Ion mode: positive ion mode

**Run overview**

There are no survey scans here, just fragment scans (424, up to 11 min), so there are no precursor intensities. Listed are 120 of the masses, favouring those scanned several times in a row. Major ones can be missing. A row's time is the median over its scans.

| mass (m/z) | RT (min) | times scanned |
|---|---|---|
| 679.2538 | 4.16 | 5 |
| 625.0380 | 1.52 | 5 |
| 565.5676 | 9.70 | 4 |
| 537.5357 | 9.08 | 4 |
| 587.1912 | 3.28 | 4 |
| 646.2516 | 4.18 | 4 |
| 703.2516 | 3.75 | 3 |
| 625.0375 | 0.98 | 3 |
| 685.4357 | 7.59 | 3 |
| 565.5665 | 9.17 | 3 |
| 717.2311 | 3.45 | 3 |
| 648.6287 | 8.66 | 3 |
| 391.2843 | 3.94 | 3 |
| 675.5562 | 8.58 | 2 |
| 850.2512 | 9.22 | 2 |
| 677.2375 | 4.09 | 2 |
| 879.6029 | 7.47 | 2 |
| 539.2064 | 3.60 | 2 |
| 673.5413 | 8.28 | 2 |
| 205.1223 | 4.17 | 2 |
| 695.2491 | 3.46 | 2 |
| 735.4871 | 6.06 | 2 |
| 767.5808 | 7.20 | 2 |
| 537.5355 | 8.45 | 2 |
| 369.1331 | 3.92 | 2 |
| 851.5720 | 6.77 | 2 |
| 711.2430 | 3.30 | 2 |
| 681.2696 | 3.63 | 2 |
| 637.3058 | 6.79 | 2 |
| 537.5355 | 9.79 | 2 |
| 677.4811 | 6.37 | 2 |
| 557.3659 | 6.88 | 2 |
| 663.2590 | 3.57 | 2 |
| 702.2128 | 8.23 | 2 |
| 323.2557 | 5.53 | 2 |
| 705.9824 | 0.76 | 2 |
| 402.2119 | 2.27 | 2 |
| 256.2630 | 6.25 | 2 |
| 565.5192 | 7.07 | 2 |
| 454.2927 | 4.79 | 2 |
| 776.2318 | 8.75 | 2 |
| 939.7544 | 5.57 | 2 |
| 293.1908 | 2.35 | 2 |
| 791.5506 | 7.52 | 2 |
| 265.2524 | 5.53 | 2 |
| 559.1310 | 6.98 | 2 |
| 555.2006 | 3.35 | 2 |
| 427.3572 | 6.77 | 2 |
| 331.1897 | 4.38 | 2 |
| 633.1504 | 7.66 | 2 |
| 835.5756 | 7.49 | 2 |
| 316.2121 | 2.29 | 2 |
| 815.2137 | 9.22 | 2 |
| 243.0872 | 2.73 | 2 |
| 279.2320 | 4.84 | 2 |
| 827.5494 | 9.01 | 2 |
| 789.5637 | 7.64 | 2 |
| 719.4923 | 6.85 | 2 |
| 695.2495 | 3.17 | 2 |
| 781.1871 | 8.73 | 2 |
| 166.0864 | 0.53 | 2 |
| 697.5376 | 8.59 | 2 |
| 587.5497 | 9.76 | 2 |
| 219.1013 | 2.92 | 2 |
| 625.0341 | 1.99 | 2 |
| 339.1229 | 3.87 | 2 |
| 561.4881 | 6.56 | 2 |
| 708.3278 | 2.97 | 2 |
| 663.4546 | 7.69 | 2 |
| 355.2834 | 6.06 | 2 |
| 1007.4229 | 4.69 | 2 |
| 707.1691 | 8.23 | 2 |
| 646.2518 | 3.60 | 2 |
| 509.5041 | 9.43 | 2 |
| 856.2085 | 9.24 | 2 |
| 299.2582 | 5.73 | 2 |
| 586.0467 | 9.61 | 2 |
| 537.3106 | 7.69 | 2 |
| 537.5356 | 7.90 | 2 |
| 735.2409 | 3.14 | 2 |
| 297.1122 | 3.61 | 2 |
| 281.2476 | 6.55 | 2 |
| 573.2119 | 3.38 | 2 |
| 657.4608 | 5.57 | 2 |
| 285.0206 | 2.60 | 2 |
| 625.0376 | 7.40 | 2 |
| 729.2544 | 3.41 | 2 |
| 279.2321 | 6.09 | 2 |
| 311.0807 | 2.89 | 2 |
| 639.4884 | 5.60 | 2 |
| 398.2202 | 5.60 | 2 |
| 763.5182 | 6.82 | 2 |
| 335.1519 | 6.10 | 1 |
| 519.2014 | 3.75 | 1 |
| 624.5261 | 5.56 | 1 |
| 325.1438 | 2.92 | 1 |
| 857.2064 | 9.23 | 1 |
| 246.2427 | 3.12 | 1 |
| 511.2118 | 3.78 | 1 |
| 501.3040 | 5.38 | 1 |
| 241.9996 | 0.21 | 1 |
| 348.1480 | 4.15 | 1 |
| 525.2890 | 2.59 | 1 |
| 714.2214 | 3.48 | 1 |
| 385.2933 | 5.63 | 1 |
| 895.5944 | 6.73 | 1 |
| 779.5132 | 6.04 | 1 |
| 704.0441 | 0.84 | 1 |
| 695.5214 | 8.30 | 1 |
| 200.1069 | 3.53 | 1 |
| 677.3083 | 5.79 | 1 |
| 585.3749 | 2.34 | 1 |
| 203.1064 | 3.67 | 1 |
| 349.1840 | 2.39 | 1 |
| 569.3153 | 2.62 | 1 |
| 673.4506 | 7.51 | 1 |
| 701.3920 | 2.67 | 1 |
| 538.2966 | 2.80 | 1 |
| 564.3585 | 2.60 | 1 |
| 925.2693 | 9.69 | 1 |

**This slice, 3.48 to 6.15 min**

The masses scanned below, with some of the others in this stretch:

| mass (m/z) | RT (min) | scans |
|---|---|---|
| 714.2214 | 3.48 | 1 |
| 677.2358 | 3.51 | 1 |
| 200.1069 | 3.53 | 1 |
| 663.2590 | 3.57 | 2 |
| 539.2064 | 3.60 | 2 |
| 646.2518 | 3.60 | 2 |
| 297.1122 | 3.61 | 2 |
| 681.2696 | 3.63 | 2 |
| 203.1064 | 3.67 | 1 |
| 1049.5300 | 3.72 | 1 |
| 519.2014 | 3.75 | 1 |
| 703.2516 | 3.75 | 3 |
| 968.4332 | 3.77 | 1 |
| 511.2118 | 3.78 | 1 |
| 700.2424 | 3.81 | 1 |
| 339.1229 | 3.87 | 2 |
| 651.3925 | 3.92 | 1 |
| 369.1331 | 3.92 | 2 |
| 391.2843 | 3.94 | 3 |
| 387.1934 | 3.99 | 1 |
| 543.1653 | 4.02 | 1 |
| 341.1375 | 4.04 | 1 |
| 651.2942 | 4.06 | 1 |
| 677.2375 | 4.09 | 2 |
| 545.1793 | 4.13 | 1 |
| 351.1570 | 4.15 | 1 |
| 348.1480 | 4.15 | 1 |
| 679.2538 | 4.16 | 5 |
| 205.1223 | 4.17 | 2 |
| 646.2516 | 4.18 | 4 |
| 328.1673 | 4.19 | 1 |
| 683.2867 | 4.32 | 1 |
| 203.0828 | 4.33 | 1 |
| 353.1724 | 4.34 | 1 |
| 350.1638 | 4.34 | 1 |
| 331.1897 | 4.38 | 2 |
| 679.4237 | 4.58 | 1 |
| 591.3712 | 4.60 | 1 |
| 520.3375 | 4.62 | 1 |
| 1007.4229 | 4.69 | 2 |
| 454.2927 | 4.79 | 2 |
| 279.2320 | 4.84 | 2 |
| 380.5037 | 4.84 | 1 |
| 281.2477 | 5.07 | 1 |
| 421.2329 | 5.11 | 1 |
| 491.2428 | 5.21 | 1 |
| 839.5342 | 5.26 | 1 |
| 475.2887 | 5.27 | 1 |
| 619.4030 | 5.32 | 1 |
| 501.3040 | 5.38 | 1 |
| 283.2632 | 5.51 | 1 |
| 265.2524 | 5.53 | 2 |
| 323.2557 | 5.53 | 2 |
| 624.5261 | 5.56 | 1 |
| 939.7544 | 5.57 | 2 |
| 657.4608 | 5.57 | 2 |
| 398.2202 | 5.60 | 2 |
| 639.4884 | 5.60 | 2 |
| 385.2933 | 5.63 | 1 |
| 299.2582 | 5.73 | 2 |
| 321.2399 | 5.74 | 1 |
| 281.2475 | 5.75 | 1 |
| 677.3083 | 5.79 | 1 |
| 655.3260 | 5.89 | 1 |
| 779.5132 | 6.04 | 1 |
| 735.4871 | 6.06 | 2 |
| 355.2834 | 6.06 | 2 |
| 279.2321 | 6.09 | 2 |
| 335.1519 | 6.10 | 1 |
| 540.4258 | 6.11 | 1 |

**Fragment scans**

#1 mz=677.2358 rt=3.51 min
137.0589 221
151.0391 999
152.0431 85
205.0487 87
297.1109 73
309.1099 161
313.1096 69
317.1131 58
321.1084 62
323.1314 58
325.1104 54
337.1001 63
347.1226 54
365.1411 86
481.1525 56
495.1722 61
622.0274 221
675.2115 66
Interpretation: Ion formula probably C40H37O10+. This ion alone may not settle the call.
Peak assignments: 495.1722: C38H23O+; 297.1109: C18H17O4+; 205.0487: C11H9O4+; 151.0391: C8H7O3+; 137.0589: C8H9O2+

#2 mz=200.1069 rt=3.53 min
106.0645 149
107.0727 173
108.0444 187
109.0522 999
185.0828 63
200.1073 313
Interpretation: [M+H]+ of C13H13NO; a weak lead is 3-(4-methylanilino)phenol, Cc1ccc(Nc2cccc(O)c2)cc1 or something close to it. Likely class: Benzene and substituted derivatives.
Peak assignments: 200.1073: C13H14NO+ precursor; 109.0522: C6H7NO+•; 108.0444: C6H6NO+ (C7H8 lost); 107.0727: C7H9N+•; 106.0645: C7H8N+ (C6H6O lost)

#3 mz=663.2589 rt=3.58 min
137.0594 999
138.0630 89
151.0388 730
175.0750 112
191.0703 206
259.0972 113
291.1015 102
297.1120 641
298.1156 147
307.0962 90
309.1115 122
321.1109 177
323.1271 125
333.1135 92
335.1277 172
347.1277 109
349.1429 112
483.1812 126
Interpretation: Ion formula probably C40H39O9+.
Peak assignments: 483.1812: C30H27O6+; 349.1429: C22H21O4+; 347.1277: C22H19O4+; 335.1277: C21H19O4+; 323.1271: C20H19O4+; 321.1109: C20H17O4+; 309.1115: C19H17O4+; 307.0962: C19H15O4+; 297.1120: C18H17O4+; 291.1015: C19H15O3+; 259.0972: C15H15O4+; 191.0703: C11H11O3+; 175.0750: C11H11O2+; 151.0388: C8H7O3+; 137.0594: C8H9O2+

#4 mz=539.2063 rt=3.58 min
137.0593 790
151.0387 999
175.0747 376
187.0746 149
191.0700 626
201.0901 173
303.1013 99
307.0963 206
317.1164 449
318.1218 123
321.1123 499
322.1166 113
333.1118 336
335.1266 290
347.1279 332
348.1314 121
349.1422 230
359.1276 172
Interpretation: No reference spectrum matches. Formula candidates: C25H35N2O9S+, score 0.13.

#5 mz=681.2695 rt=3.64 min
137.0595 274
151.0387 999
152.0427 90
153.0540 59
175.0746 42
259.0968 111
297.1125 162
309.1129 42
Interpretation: [M+H]+ of C40H40O10; best candidate, uncertain: Ramonanin B, (rel)-, C=C1C(c2ccc(O)c(OC)c2)OC(c2ccc(O)c(OC)c2)C12CCC1=C(C2)C(c2ccc(O)c(OC)c2)OC1c1ccc(O)c(OC)c1.
Peak assignments: 309.1129: C19H17O4+; 297.1125: C18H17O4+; 259.0968: C15H15O4+; 175.0746: C11H11O2+; 153.0540: C8H9O3+; 151.0387: C8H7O3+; 137.0595: C8H9O2+
Possible structures for C40H40O10 [M+H]+ (probability): 0.68 Ramonanin B, (rel)-, C=C1C(c2ccc(O)c(OC)c2)OC(c2ccc(O)c(OC)c2)C12CCC1=C(C2)C(c2ccc(O)c(OC)c2)OC1c1ccc(O)c(OC)c1; 0.32 other

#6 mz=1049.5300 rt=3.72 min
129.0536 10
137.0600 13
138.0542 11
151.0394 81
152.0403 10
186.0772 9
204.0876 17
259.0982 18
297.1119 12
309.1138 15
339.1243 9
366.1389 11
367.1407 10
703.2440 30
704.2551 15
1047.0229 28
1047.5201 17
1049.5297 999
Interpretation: Ion C52H82NaO20+, likely [M+Na]+ of C52H82O20; structure open. This ion alone may not settle the call.
Peak assignments: 1049.5297: C52H82NaO20+ precursor; 339.1243: C11H24NaO10+; 309.1138: C10H22NaO9+; 297.1119: C18H17O4+; 151.0394: C8H7O3+; 137.0600: C8H9O2+; 129.0536: C6H9O3+

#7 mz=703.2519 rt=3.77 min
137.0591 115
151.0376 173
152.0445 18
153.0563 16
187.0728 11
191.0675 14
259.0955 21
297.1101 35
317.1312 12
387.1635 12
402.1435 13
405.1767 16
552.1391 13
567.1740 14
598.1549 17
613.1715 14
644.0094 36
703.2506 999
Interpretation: Ion formula probably C40H40NaO10+.

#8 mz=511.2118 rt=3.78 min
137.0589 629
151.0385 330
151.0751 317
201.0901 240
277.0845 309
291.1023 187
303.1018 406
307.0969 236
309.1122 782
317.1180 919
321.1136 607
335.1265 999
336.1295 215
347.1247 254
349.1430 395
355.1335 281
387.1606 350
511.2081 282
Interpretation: Likely calcium adduct ion: CaC18H39N4O8S+.

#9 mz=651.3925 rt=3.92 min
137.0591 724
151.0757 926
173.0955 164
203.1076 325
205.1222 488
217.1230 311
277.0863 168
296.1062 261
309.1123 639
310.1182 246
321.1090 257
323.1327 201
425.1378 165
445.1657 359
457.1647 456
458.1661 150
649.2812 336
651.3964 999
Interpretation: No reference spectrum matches. No formula scored well. Low-mass fragments fit 151.0757 C9H11O2+.

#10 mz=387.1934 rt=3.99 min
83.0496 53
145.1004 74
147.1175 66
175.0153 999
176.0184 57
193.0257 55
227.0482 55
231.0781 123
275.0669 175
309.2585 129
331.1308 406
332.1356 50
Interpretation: Ion formula probably C19H32O6P+.
Peak assignments: 331.1308: C15H24O6P+ (C4H8 lost); 275.0669: C11H16O6P+; 231.0781: C10H16O4P+; 193.0257: C6H10O5P+; 175.0153: C6H8O4P+; 147.1175: C11H15+; 145.1004: C11H13+; 83.0496: C5H7O+
Possible structures for C19H31O6P [M+H]+ (probability): 0.18 CC(C)(C)c1ccc(OP2(=O)OCC(CO)(CO)CO2)c(C(C)(C)C)c1 (in silico); 0.82 other

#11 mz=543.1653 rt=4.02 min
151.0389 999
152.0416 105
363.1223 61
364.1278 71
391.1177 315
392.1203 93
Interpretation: Ion formula probably C31H27O9+.
Peak assignments: 391.1177: C23H19O6+; 363.1223: C22H19O5+; 151.0389: C8H7O3+

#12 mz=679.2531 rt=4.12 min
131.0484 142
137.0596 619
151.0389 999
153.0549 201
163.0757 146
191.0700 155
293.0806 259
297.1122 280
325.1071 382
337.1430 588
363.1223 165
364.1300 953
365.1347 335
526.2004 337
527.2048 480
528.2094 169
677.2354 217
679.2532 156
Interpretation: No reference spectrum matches. Formula candidates: C28H43N2O17+, score 0.08. Low-mass fragments fit 153.0549 C8H9O3+.

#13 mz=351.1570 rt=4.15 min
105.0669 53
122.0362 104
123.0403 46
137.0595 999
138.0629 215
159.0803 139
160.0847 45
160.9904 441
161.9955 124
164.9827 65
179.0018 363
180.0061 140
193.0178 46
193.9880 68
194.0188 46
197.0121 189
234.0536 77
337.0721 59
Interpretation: Ion C20H24NaO4+, likely [M+Na]+ of C20H24O4; structure open.

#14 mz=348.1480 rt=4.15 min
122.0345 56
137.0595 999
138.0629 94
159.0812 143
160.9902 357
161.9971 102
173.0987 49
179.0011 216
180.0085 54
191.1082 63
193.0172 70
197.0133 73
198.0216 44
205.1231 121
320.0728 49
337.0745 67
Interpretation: Likely calcium adduct ion: CaC17H26NO4+.

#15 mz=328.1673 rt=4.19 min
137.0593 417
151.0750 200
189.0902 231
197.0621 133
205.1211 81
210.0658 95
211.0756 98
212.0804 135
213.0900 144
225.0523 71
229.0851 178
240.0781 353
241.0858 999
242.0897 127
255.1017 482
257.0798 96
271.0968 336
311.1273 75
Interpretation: Likely calcium adduct ion: CaC14H28N2O4+.

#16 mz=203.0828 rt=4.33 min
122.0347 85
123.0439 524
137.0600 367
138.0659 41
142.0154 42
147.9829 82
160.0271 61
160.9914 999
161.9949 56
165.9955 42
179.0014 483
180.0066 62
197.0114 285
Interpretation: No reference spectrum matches. No formula scored well. Low-mass fragments fit 123.0439 C7H7O2+.

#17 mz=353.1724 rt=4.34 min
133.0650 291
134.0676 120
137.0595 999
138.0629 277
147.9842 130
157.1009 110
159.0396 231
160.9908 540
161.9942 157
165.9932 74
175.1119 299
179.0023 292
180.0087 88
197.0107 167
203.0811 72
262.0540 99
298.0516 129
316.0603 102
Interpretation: [M+Na]+ of C20H26O4; a weak lead is dihydroguaiaretic acid, COc1cc(CC(C)C(C)Cc2ccc(O)c(OC)c2)ccc1O or something close to it. Some main peaks are unassigned, so the spectrum may be mixed.

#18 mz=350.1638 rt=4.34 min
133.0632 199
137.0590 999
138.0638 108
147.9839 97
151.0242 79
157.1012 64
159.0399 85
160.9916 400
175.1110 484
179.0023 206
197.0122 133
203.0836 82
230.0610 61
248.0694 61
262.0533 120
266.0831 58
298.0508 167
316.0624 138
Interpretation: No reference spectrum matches. No formula scored well. Low-mass fragments fit 157.1012 C12H13+.

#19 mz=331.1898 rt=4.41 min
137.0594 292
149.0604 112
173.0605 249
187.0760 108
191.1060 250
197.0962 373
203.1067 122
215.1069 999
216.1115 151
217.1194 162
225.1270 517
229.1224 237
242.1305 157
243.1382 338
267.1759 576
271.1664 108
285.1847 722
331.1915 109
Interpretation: Appears at about the same time as scan 17, and together they fit one molecule, C20H26O4, as [M+Na]+ there and [M+H]+ here. Without that clue: [M+H]+ of C20H26O4; a weak lead is Carnosol, CC(C)c1cc2c(c(O)c1O)C13CCCC(C)(C)C1CC2OC3=O or something close to it. Likely class: Prenol lipids.
Peak assignments: 331.1915: C20H27O4+ precursor; 285.1847: C19H25O2+ (CH2O2 lost); 243.1382: C16H19O2+ (C4H8O2 lost); 242.1305: C16H18O2+•; 229.1224: C15H17O2+; 225.1270: C16H17O+; 215.1069: C14H15O2+; 203.1067: C13H15O2+; 197.0962: C14H13O+; 191.1060: C12H15O2+; 187.0760: C12H11O2+; 149.0604: C9H9O2+; 137.0594: C8H9O2+
Possible structures for C20H26O4 [M+H]+ (probability): 0.50 Carnosol, CC(C)c1cc2c(c(O)c1O)C13CCCC(C)(C)C1CC2OC3=O; 0.06 CC(C)c1cc(O)c2c(c1O)C1CC3C(C)(C)CCCC23C(=O)O1; 0.05 CC(C)c1cc2c(c(O)c1O)C1C3CCC(C)(C)C1CC2OC3=O; 0.04 CC(C)c1cc2c(c(O)c1O)C1(C(=O)O)CCCC3(C)CC31CC2; 0.35 other

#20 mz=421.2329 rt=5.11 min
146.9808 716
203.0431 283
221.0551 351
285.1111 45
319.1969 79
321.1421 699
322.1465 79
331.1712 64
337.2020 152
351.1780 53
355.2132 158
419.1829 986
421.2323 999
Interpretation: Ion C18H39NaO7P+, likely [M+Na]+ of C18H39O7P; structure open. Likely class: Organic phosphoric acids and derivatives.
Peak assignments: 421.2323: C18H39NaO7P+ precursor; 321.1421: C12H27NaO6P+; 221.0551: C6H15NaO5P+; 203.0431: C6H13NaO4P+; 146.9808: C2H5NaO4P+
Possible structures for C18H39O7P [M+Na]+ (probability): 0.16 Tri(butoxyethyl)phosphate, CCCCOCCOP(=O)(OCCOCCCC)OCCOCCCC; 0.84 other

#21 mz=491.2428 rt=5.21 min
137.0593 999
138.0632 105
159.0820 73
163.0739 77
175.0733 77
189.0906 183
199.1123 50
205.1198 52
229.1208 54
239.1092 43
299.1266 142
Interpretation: Ion formula probably C30H35O6+.
Peak assignments: 299.1266: C18H19O4+; 229.1208: C15H17O2+; 199.1123: C14H15O+; 189.0906: C12H13O2+; 137.0593: C8H9O2+

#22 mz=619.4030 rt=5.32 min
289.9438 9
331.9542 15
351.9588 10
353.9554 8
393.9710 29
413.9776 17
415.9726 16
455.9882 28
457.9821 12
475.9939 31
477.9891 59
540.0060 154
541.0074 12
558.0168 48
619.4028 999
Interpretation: Ion formula probably C30H60NaO11+.

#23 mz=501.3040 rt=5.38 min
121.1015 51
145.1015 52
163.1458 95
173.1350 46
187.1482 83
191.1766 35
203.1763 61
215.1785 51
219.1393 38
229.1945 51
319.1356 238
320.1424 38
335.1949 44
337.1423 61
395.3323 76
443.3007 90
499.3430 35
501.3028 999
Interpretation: [M+Na]+ of C24H46O9; a weak lead is CCCCCCCCCCCC(=O)OCCOCCOCCOCCOCCOCC(=O)O or something close to it. A better scan would help confirm this.
Peak assignments: 501.3028: C24H46NaO9+ precursor; 443.3007: C24H43O7+; 319.1356: C12H24NaO8+; 229.1945: C17H25+; 215.1785: C16H23+; 187.1482: C14H19+; 145.1015: C11H13+; 121.1015: C9H13+

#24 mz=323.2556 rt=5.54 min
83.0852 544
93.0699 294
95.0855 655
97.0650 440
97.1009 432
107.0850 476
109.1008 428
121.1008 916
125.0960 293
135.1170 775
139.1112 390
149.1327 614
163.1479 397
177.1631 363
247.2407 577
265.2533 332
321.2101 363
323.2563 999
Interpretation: Ion formula probably C18H36NaO3+.
Peak assignments: 323.2563: C18H36NaO3+ precursor; 265.2533: C18H33O+; 247.2407: C18H31+; 177.1631: C13H21+; 163.1479: C12H19+; 149.1327: C11H17+; 139.1112: C9H15O+; 135.1170: C10H15+; 125.0960: C8H13O+; 121.1008: C9H13+; 109.1008: C8H13+; 107.0850: C8H11+; 97.1009: C7H13+; 97.0650: C6H9O+; 95.0855: C7H11+; 93.0699: C7H9+; 83.0852: C6H11+
Possible structures for C18H36O3 [M+Na]+ (probability): 0.24 18-hydroxyoctadecanoic acid, O=C(O)CCCCCCCCCCCCCCCCCO; 0.11 10(S)-Hydroxyoctadecanoic acid, CCCCCCCCC(O)CCCCCCCCC(=O)O; 0.04 9-hydroxy-octadecanoate, CCCCCCCCCC(O)CCCCCCCC(=O)O; 0.04 11-Hydroxystearic acid, CCCCCCCC(O)CCCCCCCCCC(=O)O; 0.57 other

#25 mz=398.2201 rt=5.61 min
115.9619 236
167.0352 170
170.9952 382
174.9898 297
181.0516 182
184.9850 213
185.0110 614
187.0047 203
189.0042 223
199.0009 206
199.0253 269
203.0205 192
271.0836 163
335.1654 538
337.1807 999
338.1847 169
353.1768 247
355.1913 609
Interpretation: Likely iron adduct ion: FeC17H39N2O3Na+.

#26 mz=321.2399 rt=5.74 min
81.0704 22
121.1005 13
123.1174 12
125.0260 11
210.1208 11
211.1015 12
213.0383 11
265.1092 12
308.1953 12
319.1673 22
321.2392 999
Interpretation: Ion formula probably C18H34NaO3+. A better scan would help confirm this.

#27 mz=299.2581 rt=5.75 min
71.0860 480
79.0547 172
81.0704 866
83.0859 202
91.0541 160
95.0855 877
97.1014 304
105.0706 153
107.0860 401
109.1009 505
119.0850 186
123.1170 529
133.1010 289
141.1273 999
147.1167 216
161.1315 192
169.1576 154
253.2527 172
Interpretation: [M+H]+ of C18H34O3; best candidate, uncertain: 10-Oxooctadecanoic acid, CCCCCCCCC(=O)CCCCCCCCC(=O)O. Likely class: Fatty Acyls.
Peak assignments: 253.2527: C17H33O+ (CH2O2 lost); 169.1576: C11H21O+; 161.1315: C12H17+; 147.1167: C11H15+; 141.1273: C9H17O+; 133.1010: C10H13+; 123.1170: C9H15+; 119.0850: C9H11+; 109.1009: C8H13+; 107.0860: C8H11+; 105.0706: C8H9+; 97.1014: C7H13+; 95.0855: C7H11+; 91.0541: C7H7+; 83.0859: C6H11+; 81.0704: C6H9+; 79.0547: C6H7+; 71.0860: C5H11+
Possible structures for C18H34O3 [M+H]+ (probability): 0.65 10-Oxooctadecanoic acid, CCCCCCCCC(=O)CCCCCCCCC(=O)O; 0.35 other

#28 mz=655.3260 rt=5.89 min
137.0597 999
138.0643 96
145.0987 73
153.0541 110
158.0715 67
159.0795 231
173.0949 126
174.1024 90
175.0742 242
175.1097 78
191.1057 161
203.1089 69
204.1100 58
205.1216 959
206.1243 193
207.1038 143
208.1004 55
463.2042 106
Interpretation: Ion formula probably C40H47O8+.
Peak assignments: 205.1216: C13H17O2+; 191.1057: C12H15O2+; 175.0742: C11H11O2+; 173.0949: C12H13O+; 159.0795: C11H11O+; 153.0541: C8H9O3+; 137.0597: C8H9O2+
Possible structures for C40H46O8 [M+H]+ (probability): 0.18 CCCc1cc(OC)c2c(c1)C(C)C(c1cc(OC)c(O)c(-c3cc(C4Oc5c(OC)cc(CCC)cc5C4C)cc(OC)c3O)c1)O2; 0.06 Argenteane, COc1cc(CC(C)C(C)Cc2ccc3c(c2)OCO3)cc(-c2cc(CC(C)C(C)Cc3ccc4c(c3)OCO4)cc(OC)c2O)c1O; 0.76 other

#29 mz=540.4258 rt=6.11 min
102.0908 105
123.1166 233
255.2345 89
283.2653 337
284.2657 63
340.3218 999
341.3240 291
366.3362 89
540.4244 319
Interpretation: Ion C31H58NO6+, likely [M+H]+ of C31H57NO6; structure open. Likely class: Fatty Acyls.
Peak assignments: 540.4244: C31H58NO6+ precursor; 366.3362: C23H44NO2+; 340.3218: C21H42NO2+; 123.1166: C9H15+; 102.0908: C5H12NO+
Possible structures for C31H57NO6 [M+H]+ (probability): 0.23 CCCCCCCCCCCCCCCC(=O)OCCN1C(C)(C)CC(OC(=O)CCC(=O)O)CC1(C)C (in silico); 0.77 other

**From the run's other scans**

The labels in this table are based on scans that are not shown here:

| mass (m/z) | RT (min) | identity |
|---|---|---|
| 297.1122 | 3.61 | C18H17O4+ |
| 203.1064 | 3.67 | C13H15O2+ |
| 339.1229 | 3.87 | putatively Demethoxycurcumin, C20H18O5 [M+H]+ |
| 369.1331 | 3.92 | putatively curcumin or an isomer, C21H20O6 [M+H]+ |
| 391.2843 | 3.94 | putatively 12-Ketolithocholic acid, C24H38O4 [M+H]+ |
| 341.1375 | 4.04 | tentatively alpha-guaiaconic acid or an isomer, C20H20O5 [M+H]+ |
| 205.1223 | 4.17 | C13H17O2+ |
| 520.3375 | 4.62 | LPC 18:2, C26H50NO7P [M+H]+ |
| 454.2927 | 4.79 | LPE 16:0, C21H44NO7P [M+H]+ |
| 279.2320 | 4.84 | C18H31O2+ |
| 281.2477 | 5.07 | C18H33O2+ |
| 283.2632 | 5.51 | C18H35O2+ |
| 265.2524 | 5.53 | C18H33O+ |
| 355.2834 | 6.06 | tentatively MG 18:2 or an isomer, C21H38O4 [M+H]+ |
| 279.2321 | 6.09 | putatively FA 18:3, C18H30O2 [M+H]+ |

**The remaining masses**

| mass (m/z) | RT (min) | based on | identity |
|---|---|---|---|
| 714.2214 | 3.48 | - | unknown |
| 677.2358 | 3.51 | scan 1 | tentatively C40H37O10+ |
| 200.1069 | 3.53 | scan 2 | tentatively 3-(4-methylanilino)phenol or an isomer, C13H13NO [M+H]+ |
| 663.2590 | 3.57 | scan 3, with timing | probably [M+H-H2O]+ of the molecule that gives 681.2696 (tentatively Ramonanin B, (rel)-) |
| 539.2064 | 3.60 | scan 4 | unknown |
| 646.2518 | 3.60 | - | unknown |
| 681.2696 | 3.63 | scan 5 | tentatively Ramonanin B, (rel)-, C40H40O10 [M+H]+ |
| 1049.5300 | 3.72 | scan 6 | probably C52H82O20 [M+Na]+ |
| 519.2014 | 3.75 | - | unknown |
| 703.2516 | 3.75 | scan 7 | tentatively C40H40NaO10+ |
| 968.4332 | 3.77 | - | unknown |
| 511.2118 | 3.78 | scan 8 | probably a calcium adduct ion |
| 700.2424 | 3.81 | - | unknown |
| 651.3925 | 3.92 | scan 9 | unknown |
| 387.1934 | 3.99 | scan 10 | tentatively C19H32O6P+ |
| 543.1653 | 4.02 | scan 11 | tentatively C31H27O9+ |
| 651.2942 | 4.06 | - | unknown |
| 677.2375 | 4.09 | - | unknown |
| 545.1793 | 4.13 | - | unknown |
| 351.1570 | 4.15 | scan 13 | probably C20H24O4 [M+Na]+ |
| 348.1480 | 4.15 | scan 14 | probably a calcium adduct ion |
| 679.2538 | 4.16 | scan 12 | unknown |
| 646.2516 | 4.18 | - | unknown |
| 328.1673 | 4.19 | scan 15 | probably a calcium adduct ion |
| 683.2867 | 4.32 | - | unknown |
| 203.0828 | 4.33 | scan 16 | unknown |
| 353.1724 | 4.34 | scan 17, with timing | tentatively dihydroguaiaretic acid or an isomer, C20H26O4 [M+Na]+ (the spectrum may be mixed), though it may just be [M+Na]+ of the molecule that gives 331.1897 (tentatively Carnosol or an isomer) |
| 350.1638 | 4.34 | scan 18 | unknown |
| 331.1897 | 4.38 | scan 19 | tentatively Carnosol or an isomer, C20H26O4 [M+H]+ |
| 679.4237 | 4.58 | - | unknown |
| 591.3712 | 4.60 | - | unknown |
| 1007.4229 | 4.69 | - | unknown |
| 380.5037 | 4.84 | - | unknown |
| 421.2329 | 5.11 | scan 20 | probably C18H39O7P [M+Na]+ |
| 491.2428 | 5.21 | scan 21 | tentatively C30H35O6+ |
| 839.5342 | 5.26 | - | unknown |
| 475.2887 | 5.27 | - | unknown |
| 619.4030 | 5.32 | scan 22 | tentatively C30H60NaO11+ |
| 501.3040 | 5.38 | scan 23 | tentatively CCCCCCCCCCCC(=O)OCCOCCOCCOCCOCCOCC(=O)O or an isomer, C24H46O9 [M+Na]+, usually a lab contaminant |
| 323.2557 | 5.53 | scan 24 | tentatively C18H36NaO3+ |
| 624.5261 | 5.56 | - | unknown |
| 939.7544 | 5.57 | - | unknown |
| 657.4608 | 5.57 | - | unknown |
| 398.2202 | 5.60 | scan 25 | probably an iron adduct ion |
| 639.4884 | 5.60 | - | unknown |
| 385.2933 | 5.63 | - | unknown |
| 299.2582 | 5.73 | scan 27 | tentatively 10-Oxooctadecanoic acid, C18H34O3 [M+H]+ |
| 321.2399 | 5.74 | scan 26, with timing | probably [M+Na]+ of the molecule that gives 299.2582 (tentatively 10-Oxooctadecanoic acid) |
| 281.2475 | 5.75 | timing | probably [M+H-H2O]+ of the molecule that gives 299.2582 (tentatively 10-Oxooctadecanoic acid) |
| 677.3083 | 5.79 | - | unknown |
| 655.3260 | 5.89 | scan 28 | tentatively C40H47O8+ |
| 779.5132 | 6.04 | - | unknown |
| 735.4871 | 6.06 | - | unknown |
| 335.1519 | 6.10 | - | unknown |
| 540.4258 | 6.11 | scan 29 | probably C31H57NO6 [M+H]+ |

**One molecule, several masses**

- At 3.63 min, 2 masses probably come from one molecule, tentatively Ramonanin B, (rel)- (C40H40O10): 681.2696 [M+H]+ and 663.2590 [M+H-H2O]+.
- At 5.73 min, 3 masses probably come from one molecule, tentatively 10-Oxooctadecanoic acid (C18H34O3): 299.2582 [M+H]+, 321.2399 [M+Na]+ and 281.2475 [M+H-H2O]+.